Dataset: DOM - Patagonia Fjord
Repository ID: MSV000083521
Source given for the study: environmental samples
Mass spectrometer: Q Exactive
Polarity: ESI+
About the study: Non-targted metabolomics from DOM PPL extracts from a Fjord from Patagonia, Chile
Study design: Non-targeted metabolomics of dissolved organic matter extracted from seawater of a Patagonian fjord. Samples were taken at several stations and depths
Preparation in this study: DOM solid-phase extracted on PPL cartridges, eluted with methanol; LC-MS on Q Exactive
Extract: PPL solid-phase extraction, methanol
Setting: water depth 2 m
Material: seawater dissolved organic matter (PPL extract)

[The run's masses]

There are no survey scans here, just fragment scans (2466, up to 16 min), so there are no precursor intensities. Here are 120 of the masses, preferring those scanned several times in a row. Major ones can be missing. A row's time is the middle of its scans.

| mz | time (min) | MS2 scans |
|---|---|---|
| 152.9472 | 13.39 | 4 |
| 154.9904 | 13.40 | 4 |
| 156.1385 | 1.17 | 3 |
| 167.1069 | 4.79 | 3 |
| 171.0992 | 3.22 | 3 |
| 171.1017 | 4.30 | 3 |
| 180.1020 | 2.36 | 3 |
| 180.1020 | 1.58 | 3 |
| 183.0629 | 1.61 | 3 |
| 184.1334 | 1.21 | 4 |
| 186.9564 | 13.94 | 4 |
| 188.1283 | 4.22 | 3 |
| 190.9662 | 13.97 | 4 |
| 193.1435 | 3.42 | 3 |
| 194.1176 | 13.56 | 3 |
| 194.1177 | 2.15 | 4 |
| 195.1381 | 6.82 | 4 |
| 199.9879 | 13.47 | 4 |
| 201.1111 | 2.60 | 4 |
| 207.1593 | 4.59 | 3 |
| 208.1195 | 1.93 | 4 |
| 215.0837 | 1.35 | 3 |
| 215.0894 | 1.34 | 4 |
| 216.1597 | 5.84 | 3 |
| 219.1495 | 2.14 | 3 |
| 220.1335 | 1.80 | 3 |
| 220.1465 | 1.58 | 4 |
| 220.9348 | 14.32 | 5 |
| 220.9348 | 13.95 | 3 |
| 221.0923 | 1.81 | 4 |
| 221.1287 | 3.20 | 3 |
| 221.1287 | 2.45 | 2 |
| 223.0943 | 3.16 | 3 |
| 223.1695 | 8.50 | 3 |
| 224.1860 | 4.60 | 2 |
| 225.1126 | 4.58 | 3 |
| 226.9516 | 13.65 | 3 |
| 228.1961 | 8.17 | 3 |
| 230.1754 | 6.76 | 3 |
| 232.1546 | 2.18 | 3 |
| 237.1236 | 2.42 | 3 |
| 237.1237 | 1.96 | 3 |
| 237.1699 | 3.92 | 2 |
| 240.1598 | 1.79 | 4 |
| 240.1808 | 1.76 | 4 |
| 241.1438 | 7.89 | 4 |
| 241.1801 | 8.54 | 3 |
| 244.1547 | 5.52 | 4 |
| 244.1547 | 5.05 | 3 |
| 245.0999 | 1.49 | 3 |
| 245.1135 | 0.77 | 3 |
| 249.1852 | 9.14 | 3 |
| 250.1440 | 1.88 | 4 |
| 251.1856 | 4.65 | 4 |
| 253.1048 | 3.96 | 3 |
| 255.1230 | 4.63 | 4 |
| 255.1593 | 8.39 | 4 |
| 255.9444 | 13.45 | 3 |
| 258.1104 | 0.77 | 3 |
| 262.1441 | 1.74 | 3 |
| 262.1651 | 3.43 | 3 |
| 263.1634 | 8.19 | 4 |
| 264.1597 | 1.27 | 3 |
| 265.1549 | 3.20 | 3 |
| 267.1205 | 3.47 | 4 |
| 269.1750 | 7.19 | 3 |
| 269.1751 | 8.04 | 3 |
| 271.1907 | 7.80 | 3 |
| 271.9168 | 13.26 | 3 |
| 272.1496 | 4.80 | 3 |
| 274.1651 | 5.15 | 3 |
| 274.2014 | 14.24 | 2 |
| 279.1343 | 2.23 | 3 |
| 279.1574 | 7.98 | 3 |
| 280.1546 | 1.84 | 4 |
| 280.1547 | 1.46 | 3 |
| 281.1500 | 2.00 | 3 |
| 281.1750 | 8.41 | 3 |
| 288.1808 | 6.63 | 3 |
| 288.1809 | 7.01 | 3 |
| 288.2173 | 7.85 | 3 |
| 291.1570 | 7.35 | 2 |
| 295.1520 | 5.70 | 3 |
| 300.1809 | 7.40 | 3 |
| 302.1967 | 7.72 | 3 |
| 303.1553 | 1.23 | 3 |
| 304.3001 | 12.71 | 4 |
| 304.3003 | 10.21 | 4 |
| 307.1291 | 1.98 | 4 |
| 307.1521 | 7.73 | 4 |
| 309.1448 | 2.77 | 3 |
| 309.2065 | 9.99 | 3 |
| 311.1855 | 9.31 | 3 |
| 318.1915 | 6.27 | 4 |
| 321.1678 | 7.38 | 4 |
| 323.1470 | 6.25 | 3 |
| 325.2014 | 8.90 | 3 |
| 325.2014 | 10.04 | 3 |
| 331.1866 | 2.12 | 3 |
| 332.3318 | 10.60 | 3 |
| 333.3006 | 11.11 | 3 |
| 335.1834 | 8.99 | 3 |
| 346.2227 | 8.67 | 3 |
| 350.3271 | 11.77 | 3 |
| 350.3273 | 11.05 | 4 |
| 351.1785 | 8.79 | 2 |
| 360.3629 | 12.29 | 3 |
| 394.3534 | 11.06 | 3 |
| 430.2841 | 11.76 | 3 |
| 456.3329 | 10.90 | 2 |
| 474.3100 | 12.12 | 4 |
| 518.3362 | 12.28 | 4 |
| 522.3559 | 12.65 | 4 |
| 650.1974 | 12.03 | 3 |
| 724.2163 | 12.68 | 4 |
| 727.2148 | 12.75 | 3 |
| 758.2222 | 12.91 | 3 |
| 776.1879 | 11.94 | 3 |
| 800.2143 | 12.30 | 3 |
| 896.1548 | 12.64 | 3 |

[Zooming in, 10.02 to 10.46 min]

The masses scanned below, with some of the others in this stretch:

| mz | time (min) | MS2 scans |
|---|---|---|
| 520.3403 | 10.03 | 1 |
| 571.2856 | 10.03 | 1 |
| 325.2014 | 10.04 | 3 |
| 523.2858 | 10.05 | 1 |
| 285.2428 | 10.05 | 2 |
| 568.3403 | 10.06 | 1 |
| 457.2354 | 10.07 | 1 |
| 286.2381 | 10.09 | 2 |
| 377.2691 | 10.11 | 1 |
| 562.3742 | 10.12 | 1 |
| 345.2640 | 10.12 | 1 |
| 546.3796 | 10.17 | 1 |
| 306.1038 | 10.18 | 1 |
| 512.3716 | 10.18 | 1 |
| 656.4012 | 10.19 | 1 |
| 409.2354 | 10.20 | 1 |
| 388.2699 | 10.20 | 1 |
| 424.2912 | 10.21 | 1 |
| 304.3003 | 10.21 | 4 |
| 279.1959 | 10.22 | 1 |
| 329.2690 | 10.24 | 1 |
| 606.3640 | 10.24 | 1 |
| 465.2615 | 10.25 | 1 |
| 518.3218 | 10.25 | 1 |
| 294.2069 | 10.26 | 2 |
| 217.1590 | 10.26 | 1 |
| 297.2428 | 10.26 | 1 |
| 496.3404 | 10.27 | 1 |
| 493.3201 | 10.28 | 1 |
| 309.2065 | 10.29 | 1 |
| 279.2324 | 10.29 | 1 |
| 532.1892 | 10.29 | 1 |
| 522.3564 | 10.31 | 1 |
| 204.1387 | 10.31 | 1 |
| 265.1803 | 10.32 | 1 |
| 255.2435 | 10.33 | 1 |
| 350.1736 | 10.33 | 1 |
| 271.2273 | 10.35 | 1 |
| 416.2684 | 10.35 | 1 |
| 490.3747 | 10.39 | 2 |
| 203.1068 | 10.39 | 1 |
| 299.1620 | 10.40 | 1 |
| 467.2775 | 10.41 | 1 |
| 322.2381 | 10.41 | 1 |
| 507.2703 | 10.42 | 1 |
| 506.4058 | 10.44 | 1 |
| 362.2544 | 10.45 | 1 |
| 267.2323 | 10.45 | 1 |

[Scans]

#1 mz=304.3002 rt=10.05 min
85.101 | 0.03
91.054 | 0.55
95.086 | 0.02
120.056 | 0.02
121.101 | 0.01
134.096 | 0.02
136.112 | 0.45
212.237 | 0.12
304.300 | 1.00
Composition C21H38N+; not identified further. Estimated probability 1.00.
Fragment ions: 304.300 = precursor; 212.237 = C14H30N+ (loss of C7H8); 136.112 = C9H14N+; 95.086 = C7H11+; 91.054 = C7H7+; 85.101 = C6H13+

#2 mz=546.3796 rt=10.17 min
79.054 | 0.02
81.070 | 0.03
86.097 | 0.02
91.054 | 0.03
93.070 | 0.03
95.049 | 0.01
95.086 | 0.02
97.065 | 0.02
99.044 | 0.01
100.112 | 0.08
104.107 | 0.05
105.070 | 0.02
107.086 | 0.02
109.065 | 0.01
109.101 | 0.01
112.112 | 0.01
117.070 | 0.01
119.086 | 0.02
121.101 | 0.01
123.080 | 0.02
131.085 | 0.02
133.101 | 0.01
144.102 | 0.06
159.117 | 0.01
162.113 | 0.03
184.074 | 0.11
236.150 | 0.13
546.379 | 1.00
[M+H]+ of LDGTS 22:6, C32H51NO6 (rule-based lipid annotation).
Fragment ions: 546.379 = precursor; 236.150 = C10H22NO5+; 162.113 = C7H16NO3+; 159.117 = C12H15+; 144.102 = C7H14NO2+; 133.101 = C10H13+; 131.085 = C10H11+; 119.086 = C9H11+; 117.070 = C9H9+; 112.112 = C7H14N+; 109.101 = C8H13+; 109.065 = C7H9O+; 107.086 = C8H11+; 105.070 = C8H9+; 100.112 = C6H14N+; 99.044 = C5H7O2+; 97.065 = C6H9O+; 95.086 = C7H11+; 95.049 = C6H7O+; 93.070 = C7H9+; 91.054 = C7H7+; 81.070 = C6H9+; 79.054 = C6H7+

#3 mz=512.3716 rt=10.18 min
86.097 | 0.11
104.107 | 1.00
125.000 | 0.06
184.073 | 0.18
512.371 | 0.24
Composition C25H55NO7P+; not identified further. Estimated probability 0.99. Class: Glycerophospholipids.
Fragment ions: 512.371 = precursor; 184.073 = C5H15NO4P+; 125.000 = C2H6O4P+; 104.107 = C5H14NO+; 86.097 = C5H12N+

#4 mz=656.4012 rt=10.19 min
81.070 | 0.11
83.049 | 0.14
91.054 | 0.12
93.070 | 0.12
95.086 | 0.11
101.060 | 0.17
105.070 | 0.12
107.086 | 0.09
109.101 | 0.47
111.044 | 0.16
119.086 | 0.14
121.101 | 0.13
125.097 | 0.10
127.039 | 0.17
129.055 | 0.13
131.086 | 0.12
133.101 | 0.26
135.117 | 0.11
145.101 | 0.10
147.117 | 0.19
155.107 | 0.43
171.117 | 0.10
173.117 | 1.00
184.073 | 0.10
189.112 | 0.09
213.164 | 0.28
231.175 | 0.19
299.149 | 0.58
C34H58NO11+; most likely C34H54O11 as [M+NH4]+. No structure assigned. Estimated probability 0.85.
Fragment ions: 299.149 = C15H23O6+; 231.175 = C16H23O+; 213.164 = C16H21+; 189.112 = C9H17O4+; 173.117 = C9H17O3+; 171.117 = C13H15+; 155.107 = C9H15O2+; 147.117 = C11H15+; 145.101 = C11H13+; 135.117 = C10H15+; 133.101 = C10H13+; 131.086 = C10H11+; 129.055 = C6H9O3+; 127.039 = C6H7O3+; 125.097 = C8H13O+; 119.086 = C9H11+; 111.044 = C6H7O2+; 109.101 = C8H13+; 107.086 = C8H11+; 105.070 = C8H9+; 101.060 = C5H9O2+; 95.086 = C7H11+; 93.070 = C7H9+; 91.054 = C7H7+; 83.049 = C5H7O+; 81.070 = C6H9+

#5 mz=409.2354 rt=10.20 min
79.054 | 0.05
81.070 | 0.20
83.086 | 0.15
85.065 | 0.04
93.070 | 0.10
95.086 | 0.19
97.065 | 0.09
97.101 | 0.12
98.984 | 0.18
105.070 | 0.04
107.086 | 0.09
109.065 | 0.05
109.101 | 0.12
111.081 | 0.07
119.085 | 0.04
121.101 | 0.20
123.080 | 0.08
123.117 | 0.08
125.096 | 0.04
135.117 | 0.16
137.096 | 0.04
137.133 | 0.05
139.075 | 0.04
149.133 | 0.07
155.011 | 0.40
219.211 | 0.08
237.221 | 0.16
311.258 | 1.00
Tentatively the lipid LPA 16:1 (C19H37O7P, [M+H]+). Estimated probability 0.55.
Fragment ions: 311.258 = C19H35O3+ (loss of H3PO4); 237.221 = C16H29O+; 219.211 = C16H27+; 155.011 = C3H8O5P+; 149.133 = C11H17+; 137.133 = C10H17+; 135.117 = C10H15+; 123.117 = C9H15+; 111.081 = C7H11O+; 109.101 = C8H13+; 109.065 = C7H9O+; 107.086 = C8H11+; 98.984 = H4O4P+; 97.101 = C7H13+; 97.065 = C6H9O+; 95.086 = C7H11+; 93.070 = C7H9+; 83.086 = C6H11+; 81.070 = C6H9+; 79.054 = C6H7+

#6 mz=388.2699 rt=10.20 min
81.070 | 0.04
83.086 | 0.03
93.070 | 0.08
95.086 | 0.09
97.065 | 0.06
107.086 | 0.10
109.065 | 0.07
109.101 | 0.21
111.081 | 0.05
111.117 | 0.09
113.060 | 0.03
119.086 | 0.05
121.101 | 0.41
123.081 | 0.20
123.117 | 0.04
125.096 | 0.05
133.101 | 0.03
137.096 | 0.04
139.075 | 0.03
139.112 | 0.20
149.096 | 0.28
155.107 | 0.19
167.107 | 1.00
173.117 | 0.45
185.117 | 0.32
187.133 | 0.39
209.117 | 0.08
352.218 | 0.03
C20H38NO6+; most likely C20H34O6 as [M+NH4]+. No structure assigned. Estimated probability 0.98.
Fragment ions: 209.117 = C12H17O3+; 187.133 = C10H19O3+; 185.117 = C10H17O3+; 173.117 = C9H17O3+; 167.107 = C10H15O2+; 155.107 = C9H15O2+; 149.096 = C10H13O+; 139.112 = C9H15O+; 137.096 = C9H13O+; 125.096 = C8H13O+; 119.086 = C9H11+; 111.117 = C8H15+; 111.081 = C7H11O+; 109.101 = C8H13+; 109.065 = C7H9O+; 107.086 = C8H11+; 97.065 = C6H9O+; 95.086 = C7H11+; 93.070 = C7H9+; 81.070 = C6H9+

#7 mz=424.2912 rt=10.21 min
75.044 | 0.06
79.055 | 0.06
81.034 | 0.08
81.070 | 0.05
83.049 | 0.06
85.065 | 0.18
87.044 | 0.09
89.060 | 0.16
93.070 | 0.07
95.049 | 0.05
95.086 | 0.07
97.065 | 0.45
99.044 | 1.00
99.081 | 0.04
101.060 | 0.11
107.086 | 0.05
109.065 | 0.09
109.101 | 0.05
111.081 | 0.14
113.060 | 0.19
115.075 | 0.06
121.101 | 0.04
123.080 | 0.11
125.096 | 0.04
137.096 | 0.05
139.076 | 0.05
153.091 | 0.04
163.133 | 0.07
C20H42NO8+; most likely C20H38O8 as [M+NH4]+. No structure assigned. Estimated probability 0.94.
Fragment ions: 163.133 = C8H19O3+; 153.091 = C9H13O2+; 139.076 = C8H11O2+; 137.096 = C9H13O+; 125.096 = C8H13O+; 115.075 = C6H11O2+; 113.060 = C6H9O2+; 111.081 = C7H11O+; 109.101 = C8H13+; 109.065 = C7H9O+; 107.086 = C8H11+; 101.060 = C5H9O2+; 99.081 = C6H11O+; 99.044 = C5H7O2+; 97.065 = C6H9O+; 95.086 = C7H11+; 95.049 = C6H7O+; 93.070 = C7H9+; 89.060 = C4H9O2+; 87.044 = C4H7O2+; 85.065 = C5H9O+; 83.049 = C5H7O+; 81.070 = C6H9+; 81.034 = C5H5O+; 79.055 = C6H7+; 75.044 = C3H7O2+

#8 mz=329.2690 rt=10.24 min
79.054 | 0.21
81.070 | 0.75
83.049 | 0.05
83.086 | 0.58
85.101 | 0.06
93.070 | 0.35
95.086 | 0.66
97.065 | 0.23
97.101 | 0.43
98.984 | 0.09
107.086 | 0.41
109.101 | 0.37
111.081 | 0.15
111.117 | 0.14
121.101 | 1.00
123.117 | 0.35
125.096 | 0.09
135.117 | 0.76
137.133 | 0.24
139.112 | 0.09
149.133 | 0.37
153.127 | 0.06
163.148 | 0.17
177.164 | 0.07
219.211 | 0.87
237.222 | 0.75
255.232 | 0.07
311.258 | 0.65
Composition C19H37O4+; not identified further. Estimated probability 1.00.
Fragment ions: 311.258 = C19H35O3+ (loss of H2O); 255.232 = C16H31O2+ (loss of C3H6O2); 237.222 = C16H29O+ (loss of C3H8O3); 219.211 = C16H27+; 177.164 = C13H21+; 163.148 = C12H19+; 153.127 = C10H17O+; 149.133 = C11H17+; 139.112 = C9H15O+; 137.133 = C10H17+; 135.117 = C10H15+; 125.096 = C8H13O+; 123.117 = C9H15+; 111.117 = C8H15+; 111.081 = C7H11O+; 109.101 = C8H13+; 107.086 = C8H11+; 97.101 = C7H13+; 97.065 = C6H9O+; 95.086 = C7H11+; 93.070 = C7H9+; 85.101 = C6H13+; 83.086 = C6H11+; 83.049 = C5H7O+; 81.070 = C6H9+; 79.054 = C6H7+

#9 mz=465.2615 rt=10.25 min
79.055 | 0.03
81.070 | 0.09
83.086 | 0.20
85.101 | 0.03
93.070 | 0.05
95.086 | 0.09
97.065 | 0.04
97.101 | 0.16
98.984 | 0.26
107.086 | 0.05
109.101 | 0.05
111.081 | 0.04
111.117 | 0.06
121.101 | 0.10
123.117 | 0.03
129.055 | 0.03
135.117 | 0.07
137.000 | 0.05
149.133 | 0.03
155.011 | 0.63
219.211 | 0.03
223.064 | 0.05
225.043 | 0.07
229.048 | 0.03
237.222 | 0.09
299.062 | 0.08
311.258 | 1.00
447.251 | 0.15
Best ion formula, uncertain: C22H42O8P+. Estimated probability 0.81.
Fragment ions: 447.251 = C22H40O7P+ (loss of H2O); 311.258 = C19H35O3+; 237.222 = C16H29O+; 155.011 = C3H8O5P+; 137.000 = C3H6O4P+; 135.117 = C10H15+; 111.117 = C8H15+; 109.101 = C8H13+; 107.086 = C8H11+; 98.984 = H4O4P+; 97.101 = C7H13+; 97.065 = C6H9O+; 95.086 = C7H11+; 93.070 = C7H9+; 83.086 = C6H11+; 81.070 = C6H9+

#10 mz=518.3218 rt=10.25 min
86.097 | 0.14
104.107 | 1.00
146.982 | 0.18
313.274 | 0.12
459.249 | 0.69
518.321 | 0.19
Lipid LPC 16:0 (C24H50NO7P, [M+Na]+), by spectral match.
Fragment ions: 518.321 = precursor; 459.249 = C21H41NaO7P+ (loss of C3H9N); 313.274 = C19H37O3+; 146.982 = C2H5NaO4P+; 104.107 = C5H14NO+; 86.097 = C5H12N+

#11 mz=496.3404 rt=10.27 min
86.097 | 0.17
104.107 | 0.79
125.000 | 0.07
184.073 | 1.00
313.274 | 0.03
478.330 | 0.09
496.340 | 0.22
Elutes with scan 10, and the two masses fit one molecule, C24H50NO7P, as [M+Na]+ there and [M+H]+ here. lysophosphatidylcholine; LPC 16:0; C24H50NO7P; [M+H]+.
Fragment ions: 496.340 = precursor; 478.330 = C24H49NO6P+ (loss of H2O); 184.073 = C5H15NO4P+; 125.000 = C2H6O4P+; 104.107 = C5H14NO+; 86.097 = C5H12N+

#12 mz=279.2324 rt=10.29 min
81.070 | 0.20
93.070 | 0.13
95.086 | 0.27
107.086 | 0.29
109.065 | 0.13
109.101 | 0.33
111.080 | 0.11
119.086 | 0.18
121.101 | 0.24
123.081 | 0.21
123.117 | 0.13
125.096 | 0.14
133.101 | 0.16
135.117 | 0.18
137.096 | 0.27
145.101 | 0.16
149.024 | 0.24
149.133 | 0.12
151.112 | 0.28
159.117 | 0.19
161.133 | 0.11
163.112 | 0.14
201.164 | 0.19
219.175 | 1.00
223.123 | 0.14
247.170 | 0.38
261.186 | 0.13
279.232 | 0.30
Composition C18H31O2+; not identified further. Estimated probability 1.00.
Fragment ions: 279.232 = precursor; 219.175 = C15H23O+ (loss of C3H8O); 201.164 = C15H21+; 163.112 = C11H15O+; 161.133 = C12H17+; 151.112 = C10H15O+; 149.133 = C11H17+; 145.101 = C11H13+; 137.096 = C9H13O+; 135.117 = C10H15+; 133.101 = C10H13+; 125.096 = C8H13O+; 123.117 = C9H15+; 119.086 = C9H11+; 111.080 = C7H11O+; 109.101 = C8H13+; 109.065 = C7H9O+; 107.086 = C8H11+; 95.086 = C7H11+; 93.070 = C7H9+; 81.070 = C6H9+

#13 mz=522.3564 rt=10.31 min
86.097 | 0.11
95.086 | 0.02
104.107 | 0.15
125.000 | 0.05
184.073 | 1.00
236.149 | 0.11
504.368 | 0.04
lysophosphatidylcholine; LPC 18:1; C26H52NO7P; [M+H]+. The chain is known only by its carbons and double bonds.
Fragment ions: 184.073 = C5H15NO4P+; 125.000 = C2H6O4P+; 104.107 = C5H14NO+; 86.097 = C5H12N+

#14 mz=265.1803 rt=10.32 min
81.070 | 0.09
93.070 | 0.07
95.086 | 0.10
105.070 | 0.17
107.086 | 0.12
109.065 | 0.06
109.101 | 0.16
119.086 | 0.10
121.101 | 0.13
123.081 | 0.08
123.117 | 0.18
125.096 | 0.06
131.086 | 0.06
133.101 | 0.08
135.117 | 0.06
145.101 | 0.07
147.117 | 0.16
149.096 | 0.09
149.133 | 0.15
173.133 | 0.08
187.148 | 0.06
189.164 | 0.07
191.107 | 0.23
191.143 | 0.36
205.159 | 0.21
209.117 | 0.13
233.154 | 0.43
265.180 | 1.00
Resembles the [M+H-H2O]+ spectrum of Walleminone (C=C1CC(O)C(O)C(C)C(=O)CC2C1CC2(C)C, m/z 235.1693); the precursor differs by +CH2O. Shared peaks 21, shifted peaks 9. Ion formula C16H25O3+. Treat the relationship as a lead only.
Fragment ions: 265.180 = precursor; 209.117 = C12H17O3+ (loss of C4H8); 205.159 = C14H21O+ (loss of C2H4O2); 191.143 = C13H19O+ (loss of C3H6O2); 191.107 = C12H15O2+ (loss of C4H10O); 189.164 = C14H21+ (loss of C2H4O3); 173.133 = C13H17+ (loss of C3H8O3); 149.096 = C10H13O+; 147.117 = C11H15+; 145.101 = C11H13+; 135.117 = C10H15+; 133.101 = C10H13+; 131.086 = C10H11+; 125.096 = C8H13O+; 123.117 = C9H15+; 119.086 = C9H11+; 109.101 = C8H13+; 109.065 = C7H9O+; 107.086 = C8H11+; 105.070 = C8H9+; 95.086 = C7H11+; 93.070 = C7H9+; 81.070 = C6H9+

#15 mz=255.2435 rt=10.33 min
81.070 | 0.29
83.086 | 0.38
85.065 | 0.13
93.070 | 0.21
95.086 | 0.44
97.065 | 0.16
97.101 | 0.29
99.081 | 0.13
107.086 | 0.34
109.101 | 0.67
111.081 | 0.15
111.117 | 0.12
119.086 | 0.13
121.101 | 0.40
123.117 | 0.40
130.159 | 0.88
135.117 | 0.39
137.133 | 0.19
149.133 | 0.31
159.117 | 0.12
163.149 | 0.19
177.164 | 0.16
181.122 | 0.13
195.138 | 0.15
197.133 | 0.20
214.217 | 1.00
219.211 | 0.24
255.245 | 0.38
Best ion formula, uncertain: C15H31N2O+. The call may need more than this one scan. Estimated probability 0.77.
Fragment ions: 255.245 = precursor; 214.217 = C13H28NO+ (loss of C2H3N); 177.164 = C13H21+; 163.149 = C12H19+; 137.133 = C10H17+; 135.117 = C10H15+; 130.159 = C8H20N+; 123.117 = C9H15+; 119.086 = C9H11+; 111.117 = C8H15+; 111.081 = C7H11O+; 109.101 = C8H13+; 107.086 = C8H11+; 99.081 = C6H11O+; 97.101 = C7H13+; 97.065 = C6H9O+; 95.086 = C7H11+; 93.070 = C7H9+; 85.065 = C5H9O+; 83.086 = C6H11+; 81.070 = C6H9+

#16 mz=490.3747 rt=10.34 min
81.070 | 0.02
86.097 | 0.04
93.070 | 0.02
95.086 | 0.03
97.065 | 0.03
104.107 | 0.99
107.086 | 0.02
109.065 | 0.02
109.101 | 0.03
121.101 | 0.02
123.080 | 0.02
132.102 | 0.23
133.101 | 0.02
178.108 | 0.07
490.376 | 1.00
[M+H]+ of C26H51NO7; probably LDGCC 16:0, CCCCCCCCCCCCCCCC(=O)OCC(O)COC(OCC[N+](C)(C)C)C(=O)[O-] or a near isomer. Estimated probability 0.81.
Fragment ions: 490.376 = precursor; 178.108 = C7H16NO4+; 132.102 = C6H14NO2+; 104.107 = C5H14NO+; 86.097 = C5H12N+

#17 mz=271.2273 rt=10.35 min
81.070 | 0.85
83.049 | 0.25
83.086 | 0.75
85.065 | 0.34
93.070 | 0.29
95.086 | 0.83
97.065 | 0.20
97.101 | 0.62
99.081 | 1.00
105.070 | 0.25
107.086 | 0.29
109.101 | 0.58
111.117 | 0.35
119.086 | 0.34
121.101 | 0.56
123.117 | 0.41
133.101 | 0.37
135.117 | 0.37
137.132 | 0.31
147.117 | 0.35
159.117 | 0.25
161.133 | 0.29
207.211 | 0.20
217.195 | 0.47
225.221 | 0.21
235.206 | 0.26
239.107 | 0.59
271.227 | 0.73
C16H31O3+; most likely C16H30O3 as [M+H]+. No structure assigned. Estimated probability 0.90.
Fragment ions: 271.227 = precursor; 235.206 = C16H27O+ (loss of 2 H2O); 225.221 = C15H29O+ (loss of CH2O2); 217.195 = C16H25+ (loss of 3 H2O); 207.211 = C15H27+ (loss of CH2O2 + H2O); 147.117 = C11H15+; 137.132 = C10H17+; 135.117 = C10H15+; 133.101 = C10H13+; 123.117 = C9H15+; 119.086 = C9H11+; 111.117 = C8H15+; 109.101 = C8H13+; 107.086 = C8H11+; 105.070 = C8H9+; 99.081 = C6H11O+; 97.101 = C7H13+; 97.065 = C6H9O+; 95.086 = C7H11+; 93.070 = C7H9+; 85.065 = C5H9O+; 83.086 = C6H11+; 83.049 = C5H7O+; 81.070 = C6H9+

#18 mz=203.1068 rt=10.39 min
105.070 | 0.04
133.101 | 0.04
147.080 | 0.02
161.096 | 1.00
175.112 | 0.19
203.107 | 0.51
Composition C13H15O2+; not identified further. Estimated probability 1.00.
Fragment ions: 203.107 = precursor; 175.112 = C12H15O+ (loss of CO); 161.096 = C11H13O+ (loss of C2H2O); 133.101 = C10H13+ (loss of C3H2O2)

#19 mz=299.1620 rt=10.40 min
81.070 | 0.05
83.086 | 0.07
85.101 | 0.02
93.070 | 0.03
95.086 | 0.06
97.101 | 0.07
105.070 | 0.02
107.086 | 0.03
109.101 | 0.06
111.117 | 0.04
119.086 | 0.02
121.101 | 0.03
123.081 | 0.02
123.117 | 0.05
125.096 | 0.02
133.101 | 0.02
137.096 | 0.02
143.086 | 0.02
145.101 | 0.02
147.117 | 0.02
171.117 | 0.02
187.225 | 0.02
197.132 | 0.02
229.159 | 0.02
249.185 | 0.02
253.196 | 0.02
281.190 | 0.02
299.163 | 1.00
C17H24NaO3+; most likely C17H24O3 as [M+Na]+. No structure assigned. Estimated probability 0.95.
Fragment ions: 299.163 = precursor; 229.159 = C16H21O+ (loss of CH3NaO2); 197.132 = C15H17+; 171.117 = C13H15+; 147.117 = C11H15+; 145.101 = C11H13+; 143.086 = C11H11+; 137.096 = C9H13O+; 133.101 = C10H13+; 125.096 = C8H13O+; 123.117 = C9H15+; 119.086 = C9H11+; 111.117 = C8H15+; 109.101 = C8H13+; 107.086 = C8H11+; 105.070 = C8H9+; 97.101 = C7H13+; 95.086 = C7H11+; 93.070 = C7H9+; 85.101 = C6H13+; 83.086 = C6H11+; 81.070 = C6H9+

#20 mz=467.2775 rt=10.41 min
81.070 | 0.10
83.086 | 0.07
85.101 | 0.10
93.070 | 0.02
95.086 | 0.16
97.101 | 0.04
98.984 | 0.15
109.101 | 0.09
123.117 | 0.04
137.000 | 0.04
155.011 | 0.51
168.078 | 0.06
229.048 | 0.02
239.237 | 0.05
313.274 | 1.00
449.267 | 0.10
Best ion formula, uncertain: C22H44O8P+. Estimated probability 0.81.
Fragment ions: 449.267 = C22H42O7P+ (loss of H2O); 313.274 = C19H37O3+; 239.237 = C16H31O+; 155.011 = C3H8O5P+; 137.000 = C3H6O4P+; 123.117 = C9H15+; 109.101 = C8H13+; 98.984 = H4O4P+; 97.101 = C7H13+; 95.086 = C7H11+; 85.101 = C6H13+; 83.086 = C6H11+; 81.070 = C6H9+

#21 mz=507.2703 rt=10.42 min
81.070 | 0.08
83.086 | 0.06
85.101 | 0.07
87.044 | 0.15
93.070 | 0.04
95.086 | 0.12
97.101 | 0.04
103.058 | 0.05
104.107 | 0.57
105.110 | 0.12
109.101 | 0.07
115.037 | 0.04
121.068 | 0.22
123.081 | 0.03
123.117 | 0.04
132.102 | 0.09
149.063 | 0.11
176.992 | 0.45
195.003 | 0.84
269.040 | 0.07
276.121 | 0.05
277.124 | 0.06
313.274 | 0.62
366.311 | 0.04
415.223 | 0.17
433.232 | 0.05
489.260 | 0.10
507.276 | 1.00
Mass differences fit H2O to 489.260. Low-mass fragments fit 132.102 C6H14NO2+, 123.117 C9H15+, 109.101 C8H13+, 104.107 C5H14NO+, 95.086 C7H11+, 87.044 C4H7O2+, 85.101 C6H13+, 83.086 C6H11+, 81.070 C6H9+.

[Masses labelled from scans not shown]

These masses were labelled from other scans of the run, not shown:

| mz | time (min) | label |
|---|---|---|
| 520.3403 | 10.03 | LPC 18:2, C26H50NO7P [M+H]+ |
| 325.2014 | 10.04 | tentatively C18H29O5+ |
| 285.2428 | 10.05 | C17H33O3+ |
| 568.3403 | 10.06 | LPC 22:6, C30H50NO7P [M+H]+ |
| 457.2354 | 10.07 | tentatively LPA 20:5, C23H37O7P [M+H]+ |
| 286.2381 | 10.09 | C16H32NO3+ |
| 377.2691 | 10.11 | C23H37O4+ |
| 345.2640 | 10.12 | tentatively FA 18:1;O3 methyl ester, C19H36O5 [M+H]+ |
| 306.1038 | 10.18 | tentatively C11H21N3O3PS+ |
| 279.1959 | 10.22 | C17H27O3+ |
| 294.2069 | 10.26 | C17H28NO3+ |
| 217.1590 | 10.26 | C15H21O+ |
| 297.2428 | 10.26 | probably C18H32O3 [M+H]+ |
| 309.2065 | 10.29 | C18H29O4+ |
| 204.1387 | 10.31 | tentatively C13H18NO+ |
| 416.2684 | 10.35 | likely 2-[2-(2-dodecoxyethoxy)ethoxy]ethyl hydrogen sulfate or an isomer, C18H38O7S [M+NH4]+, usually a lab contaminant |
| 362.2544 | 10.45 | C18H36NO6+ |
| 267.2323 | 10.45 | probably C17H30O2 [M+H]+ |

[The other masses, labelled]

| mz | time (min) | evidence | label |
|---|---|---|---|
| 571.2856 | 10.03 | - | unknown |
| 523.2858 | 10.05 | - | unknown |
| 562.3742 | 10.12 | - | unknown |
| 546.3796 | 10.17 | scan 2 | LDGTS 22:6, C32H51NO6 [M+H]+ |
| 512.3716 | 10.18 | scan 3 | C25H55NO7P+ |
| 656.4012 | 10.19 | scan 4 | probably C34H54O11 [M+NH4]+ |
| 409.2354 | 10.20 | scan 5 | tentatively LPA 16:1, C19H37O7P [M+H]+ |
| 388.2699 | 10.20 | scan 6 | probably C20H34O6 [M+NH4]+ |
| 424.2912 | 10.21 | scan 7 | probably C20H38O8 [M+NH4]+ |
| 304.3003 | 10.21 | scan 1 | C21H38N+ |
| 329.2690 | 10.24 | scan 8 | C19H37O4+ |
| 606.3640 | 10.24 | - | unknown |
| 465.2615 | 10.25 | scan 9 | tentatively C22H42O8P+ |
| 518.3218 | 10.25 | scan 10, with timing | probably [M+Na]+ of the molecule that gives 496.3404 (LPC 16:0) |
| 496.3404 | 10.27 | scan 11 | LPC 16:0, C24H50NO7P [M+H]+ |
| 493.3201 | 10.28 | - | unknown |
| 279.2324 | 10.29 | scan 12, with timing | probably [M+H-H2O]+ of the molecule that gives 297.2428 (C18H32O3) |
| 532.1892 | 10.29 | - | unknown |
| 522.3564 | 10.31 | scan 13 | LPC 18:1, C26H52NO7P [M+H]+ |
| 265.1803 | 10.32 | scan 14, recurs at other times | C16H25O3+ (perhaps background, or a peak's tail) |
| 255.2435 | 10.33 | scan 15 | tentatively C15H31N2O+ |
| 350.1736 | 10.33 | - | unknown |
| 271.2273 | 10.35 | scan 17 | probably C16H30O3 [M+H]+ |
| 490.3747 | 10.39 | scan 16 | likely LDGCC 16:0 or an isomer, C26H51NO7 [M+H]+ |
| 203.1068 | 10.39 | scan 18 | C13H15O2+ |
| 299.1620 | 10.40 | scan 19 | probably C17H24O3 [M+Na]+ |
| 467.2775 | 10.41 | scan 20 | tentatively C22H44O8P+ |
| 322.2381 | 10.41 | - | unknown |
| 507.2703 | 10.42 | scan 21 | unknown |
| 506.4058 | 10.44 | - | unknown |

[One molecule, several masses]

- At 10.26 min, 2 masses probably come from one molecule, C18H32O3: 297.2428 [M+H]+ and 279.2324 [M+H-H2O]+.
- At 10.27 min, 2 masses probably come from one molecule, LPC 16:0 (C24H50NO7P): 496.3404 [M+H]+ and 518.3218 [M+Na]+.